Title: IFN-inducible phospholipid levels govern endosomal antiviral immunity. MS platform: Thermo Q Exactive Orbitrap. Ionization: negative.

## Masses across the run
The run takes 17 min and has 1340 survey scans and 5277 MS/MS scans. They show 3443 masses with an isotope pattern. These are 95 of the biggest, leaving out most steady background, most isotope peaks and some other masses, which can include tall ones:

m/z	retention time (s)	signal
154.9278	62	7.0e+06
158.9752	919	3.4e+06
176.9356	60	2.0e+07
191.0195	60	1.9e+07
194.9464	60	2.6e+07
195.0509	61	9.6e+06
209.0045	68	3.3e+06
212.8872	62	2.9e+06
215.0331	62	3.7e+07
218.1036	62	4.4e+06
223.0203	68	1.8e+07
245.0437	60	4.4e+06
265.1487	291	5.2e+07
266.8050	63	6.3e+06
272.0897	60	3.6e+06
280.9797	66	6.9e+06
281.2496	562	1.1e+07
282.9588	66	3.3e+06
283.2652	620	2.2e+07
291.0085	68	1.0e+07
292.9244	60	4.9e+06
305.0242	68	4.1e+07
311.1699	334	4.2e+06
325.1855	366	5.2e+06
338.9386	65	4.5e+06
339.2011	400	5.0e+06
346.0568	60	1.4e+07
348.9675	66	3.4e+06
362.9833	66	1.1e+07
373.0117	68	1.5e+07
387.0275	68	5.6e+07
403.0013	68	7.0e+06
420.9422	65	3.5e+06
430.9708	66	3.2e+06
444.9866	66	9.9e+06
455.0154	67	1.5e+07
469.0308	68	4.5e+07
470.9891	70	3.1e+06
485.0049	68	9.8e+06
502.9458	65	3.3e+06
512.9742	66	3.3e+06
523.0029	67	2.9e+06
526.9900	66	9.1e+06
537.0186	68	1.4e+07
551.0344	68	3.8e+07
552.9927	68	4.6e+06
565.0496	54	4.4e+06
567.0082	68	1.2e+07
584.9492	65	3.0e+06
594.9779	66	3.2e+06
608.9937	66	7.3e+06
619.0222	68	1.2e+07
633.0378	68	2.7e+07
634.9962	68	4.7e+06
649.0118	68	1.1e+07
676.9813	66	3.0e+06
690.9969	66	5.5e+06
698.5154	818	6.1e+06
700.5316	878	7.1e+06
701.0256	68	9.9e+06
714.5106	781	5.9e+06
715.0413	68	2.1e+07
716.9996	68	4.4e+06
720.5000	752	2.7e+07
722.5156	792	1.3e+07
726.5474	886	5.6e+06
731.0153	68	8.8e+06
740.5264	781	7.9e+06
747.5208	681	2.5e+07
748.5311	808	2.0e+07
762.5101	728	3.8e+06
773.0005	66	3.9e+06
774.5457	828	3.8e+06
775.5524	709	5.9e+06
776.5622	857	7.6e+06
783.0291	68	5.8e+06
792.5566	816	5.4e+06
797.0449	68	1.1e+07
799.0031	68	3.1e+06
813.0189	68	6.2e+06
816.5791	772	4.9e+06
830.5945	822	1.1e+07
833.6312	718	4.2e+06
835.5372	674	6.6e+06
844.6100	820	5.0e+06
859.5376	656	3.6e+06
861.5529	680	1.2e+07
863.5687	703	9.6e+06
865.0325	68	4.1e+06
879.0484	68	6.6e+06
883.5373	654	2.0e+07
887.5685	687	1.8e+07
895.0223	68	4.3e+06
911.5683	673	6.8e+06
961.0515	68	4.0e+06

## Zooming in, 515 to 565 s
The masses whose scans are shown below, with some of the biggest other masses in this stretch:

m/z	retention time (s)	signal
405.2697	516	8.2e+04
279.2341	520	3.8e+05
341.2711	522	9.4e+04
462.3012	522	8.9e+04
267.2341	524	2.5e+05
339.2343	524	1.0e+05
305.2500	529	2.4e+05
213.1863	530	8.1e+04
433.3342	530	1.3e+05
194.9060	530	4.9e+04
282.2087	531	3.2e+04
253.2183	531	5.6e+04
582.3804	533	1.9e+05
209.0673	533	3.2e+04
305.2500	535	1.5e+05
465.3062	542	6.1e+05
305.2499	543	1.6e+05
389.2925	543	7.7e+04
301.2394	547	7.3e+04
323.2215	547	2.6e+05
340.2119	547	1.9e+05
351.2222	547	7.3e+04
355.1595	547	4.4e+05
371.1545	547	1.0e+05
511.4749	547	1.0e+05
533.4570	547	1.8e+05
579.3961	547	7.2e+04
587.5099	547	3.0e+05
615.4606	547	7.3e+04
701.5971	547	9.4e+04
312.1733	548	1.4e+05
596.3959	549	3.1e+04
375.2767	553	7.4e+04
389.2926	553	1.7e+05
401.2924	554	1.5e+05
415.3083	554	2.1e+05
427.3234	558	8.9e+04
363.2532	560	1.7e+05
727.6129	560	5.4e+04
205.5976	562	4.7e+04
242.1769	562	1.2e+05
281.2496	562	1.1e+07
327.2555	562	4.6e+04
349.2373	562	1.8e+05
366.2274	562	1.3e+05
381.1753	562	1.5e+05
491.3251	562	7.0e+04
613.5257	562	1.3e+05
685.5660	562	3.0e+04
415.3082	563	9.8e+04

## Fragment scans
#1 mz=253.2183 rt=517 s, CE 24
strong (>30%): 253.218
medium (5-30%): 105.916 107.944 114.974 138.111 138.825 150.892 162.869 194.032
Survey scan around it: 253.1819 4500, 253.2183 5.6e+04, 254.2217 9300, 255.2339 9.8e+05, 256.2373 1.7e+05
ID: Ion formula probably C16H29O2-.

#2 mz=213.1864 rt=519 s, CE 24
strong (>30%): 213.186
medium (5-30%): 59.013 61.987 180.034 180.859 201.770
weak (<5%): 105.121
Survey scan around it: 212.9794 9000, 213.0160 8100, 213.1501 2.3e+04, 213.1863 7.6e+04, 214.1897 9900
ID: Ion formula probably C13H25O2-. A better scan would help confirm this.

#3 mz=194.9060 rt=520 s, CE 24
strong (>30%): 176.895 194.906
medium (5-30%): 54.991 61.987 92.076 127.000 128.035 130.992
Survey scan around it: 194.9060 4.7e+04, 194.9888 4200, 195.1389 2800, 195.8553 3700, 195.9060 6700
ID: Reads as inorganic or metal-containing ion. A better scan would help confirm this. Confidence 0.78.

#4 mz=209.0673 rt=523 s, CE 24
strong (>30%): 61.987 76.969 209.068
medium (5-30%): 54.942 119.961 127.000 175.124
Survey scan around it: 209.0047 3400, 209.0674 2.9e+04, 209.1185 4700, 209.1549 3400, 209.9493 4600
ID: Reads as inorganic or metal-containing ion. A better scan would help confirm this. Confidence 0.78.

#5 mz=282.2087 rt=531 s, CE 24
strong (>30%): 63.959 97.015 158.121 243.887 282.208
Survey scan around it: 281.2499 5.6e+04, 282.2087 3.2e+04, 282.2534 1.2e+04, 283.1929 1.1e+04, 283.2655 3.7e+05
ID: Ion formula probably C16H28NO3-. A better scan would help confirm this.

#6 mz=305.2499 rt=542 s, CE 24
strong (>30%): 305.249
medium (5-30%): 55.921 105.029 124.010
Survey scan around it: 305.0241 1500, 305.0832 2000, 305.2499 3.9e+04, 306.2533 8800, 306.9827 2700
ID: Ion formula probably C20H33O2-.

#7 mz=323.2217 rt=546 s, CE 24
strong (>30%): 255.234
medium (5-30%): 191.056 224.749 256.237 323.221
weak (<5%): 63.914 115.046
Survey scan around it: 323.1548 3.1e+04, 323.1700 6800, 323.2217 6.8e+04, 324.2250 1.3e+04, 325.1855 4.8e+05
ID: Ion formula C17H32NaO4-; adduct and structure open. Another ion of the same compound would help confirm this. Confidence 0.93.
Annotated peaks: 255.234: C16H31O2- (loss of CHNaO2) | 323.221: C17H32NaO4- (precursor)

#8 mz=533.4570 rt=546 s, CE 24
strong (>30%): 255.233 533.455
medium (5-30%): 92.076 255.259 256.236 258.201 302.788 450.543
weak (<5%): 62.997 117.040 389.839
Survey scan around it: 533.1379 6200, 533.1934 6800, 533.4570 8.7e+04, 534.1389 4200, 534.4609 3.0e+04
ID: Ion formula C32H62NaO4-; adduct and structure open. Another ion of the same compound would help confirm this. Confidence 0.96.
Annotated peaks: 255.233: C16H31O2- | 533.455: C32H62NaO4- (precursor)

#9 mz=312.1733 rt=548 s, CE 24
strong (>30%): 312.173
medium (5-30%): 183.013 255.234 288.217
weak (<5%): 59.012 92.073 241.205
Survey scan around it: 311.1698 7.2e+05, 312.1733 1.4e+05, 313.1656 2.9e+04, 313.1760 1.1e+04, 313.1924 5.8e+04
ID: Ion formula probably C17H27O3S-. What was isolated is the M+1 isotope of that ion.

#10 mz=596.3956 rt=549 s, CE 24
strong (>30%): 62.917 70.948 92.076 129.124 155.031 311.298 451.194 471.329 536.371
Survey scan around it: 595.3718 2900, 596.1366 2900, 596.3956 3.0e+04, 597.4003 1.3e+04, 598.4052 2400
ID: Level 3: LPC 20:0 | C28H58NO7P | [M+HCOO]-.

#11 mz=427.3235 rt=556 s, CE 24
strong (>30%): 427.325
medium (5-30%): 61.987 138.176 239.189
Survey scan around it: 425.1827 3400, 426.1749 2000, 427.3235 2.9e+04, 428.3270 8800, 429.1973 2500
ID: Ion formula probably C28H43O3-.

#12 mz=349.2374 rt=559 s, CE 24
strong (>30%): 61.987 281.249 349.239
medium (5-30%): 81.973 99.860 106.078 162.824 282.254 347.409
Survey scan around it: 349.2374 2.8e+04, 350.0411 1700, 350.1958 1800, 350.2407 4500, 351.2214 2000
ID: Ion formula probably C19H34NaO4-. Another ion of the same compound would help confirm this.

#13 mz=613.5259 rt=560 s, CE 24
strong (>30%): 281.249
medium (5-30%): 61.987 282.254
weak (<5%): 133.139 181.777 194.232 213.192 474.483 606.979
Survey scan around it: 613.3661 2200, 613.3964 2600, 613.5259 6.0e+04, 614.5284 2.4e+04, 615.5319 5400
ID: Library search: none. Candidate ion formulas, none certain: C37H73O4S- 0.12.

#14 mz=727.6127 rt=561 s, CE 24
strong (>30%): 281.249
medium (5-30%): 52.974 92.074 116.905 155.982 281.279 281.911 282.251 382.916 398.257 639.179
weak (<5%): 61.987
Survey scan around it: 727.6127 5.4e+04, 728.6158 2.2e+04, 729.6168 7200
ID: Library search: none. Candidate ion formulas, none certain: C43H83O8- 0.30.

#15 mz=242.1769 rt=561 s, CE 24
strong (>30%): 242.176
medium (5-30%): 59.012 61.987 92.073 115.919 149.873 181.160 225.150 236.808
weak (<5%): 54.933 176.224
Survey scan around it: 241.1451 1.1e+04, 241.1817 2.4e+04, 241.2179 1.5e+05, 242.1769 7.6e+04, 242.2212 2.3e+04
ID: Ion formula probably C13H24NO3-. A better scan would help confirm this.

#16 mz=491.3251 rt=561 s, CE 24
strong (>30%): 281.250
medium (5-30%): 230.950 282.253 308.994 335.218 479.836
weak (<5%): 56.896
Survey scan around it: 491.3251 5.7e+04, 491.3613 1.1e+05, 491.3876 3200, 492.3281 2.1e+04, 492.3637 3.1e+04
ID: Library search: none. Candidate ion formulas, none certain: C25H47O9- 0.27. The spectrum may be mixed.

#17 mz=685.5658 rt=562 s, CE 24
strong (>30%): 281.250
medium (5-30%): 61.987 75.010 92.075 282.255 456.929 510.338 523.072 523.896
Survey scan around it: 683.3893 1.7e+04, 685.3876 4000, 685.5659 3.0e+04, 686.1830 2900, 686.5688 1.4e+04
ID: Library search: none. Candidate ion formulas, none certain: C40H77O8- 0.24.

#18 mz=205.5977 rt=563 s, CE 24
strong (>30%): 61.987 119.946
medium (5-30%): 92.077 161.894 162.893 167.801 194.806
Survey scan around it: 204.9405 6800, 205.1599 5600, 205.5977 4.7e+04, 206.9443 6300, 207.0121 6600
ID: Reads as inorganic or metal-containing ion. Confidence 0.65.

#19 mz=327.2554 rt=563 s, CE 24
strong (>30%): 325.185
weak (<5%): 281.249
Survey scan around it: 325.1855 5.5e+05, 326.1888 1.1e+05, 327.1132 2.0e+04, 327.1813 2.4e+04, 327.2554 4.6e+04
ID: Ion formula C19H35O4-; adduct and structure open. Some main peaks are unassigned, so the spectrum may be mixed. The spectrum may be mixed.

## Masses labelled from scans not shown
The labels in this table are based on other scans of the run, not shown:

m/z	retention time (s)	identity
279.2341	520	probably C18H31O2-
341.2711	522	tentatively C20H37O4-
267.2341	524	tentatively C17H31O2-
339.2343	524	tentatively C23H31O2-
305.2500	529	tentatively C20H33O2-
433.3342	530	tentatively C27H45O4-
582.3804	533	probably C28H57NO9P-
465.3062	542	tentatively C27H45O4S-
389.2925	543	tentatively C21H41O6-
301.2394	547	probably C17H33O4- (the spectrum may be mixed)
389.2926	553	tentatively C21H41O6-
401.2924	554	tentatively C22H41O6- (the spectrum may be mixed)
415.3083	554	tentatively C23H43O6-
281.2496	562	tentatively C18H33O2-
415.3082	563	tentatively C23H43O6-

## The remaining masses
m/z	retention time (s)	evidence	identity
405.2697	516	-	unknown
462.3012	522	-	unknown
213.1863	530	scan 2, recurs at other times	tentatively C13H25O2- (perhaps background, or a peak's tail)
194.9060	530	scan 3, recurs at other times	probably an inorganic or metal-containing ion (perhaps background, or a peak's tail)
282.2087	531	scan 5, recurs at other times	tentatively C16H28NO3- (perhaps background, or a peak's tail)
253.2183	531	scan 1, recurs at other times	tentatively C16H29O2- (perhaps background, or a peak's tail)
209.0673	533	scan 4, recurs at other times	probably an inorganic or metal-containing ion (perhaps background, or a peak's tail)
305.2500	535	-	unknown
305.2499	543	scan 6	tentatively C20H33O2-
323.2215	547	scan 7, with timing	probably [M-H+HCOONa]- of the molecule that gives 301.2394 (C16H32O2)
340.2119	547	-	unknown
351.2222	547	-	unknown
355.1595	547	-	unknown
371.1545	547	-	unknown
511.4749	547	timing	probably [2M-H]- of the molecule that gives 301.2394 (C16H32O2)
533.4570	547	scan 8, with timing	probably [2M+Na-2H]- of the molecule that gives 301.2394 (C16H32O2)
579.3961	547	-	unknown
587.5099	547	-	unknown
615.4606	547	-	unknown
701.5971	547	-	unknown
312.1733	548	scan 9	perhaps an isotope peak of C17H27O3S-
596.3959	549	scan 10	LPC 20:0, C28H58NO7P [M+HCOO]-
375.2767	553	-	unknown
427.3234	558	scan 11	tentatively C28H43O3-
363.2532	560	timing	probably [M-H+CH3COONa]- of the molecule that gives 327.2555 (C18H34O2)
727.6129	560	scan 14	unknown
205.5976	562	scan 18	probably an inorganic or metal-containing ion
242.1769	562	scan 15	tentatively C13H24NO3-
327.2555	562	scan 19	probably C19H35O4- (the spectrum may be mixed), which with 349.2373 and 363.2532 fits [M+HCOO]- of C18H34O2
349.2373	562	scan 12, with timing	probably [M-H+HCOONa]- of the molecule that gives 327.2555 (C18H34O2)
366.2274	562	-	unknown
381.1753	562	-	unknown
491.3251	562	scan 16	unknown
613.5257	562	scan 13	unknown
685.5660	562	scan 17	unknown

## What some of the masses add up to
- At 547 s, 4 masses probably come from one molecule, C16H32O2: 301.2394 [M+HCOO]-, 323.2215 [M-H+HCOONa]-, 511.4749 [2M-H]- and 533.4570 [2M+Na-2H]-.
- At 562 s, 3 masses probably come from one molecule, C18H34O2: 327.2555 [M+HCOO]-, 349.2373 [M-H+HCOONa]- and 363.2532 [M-H+CH3COONa]-.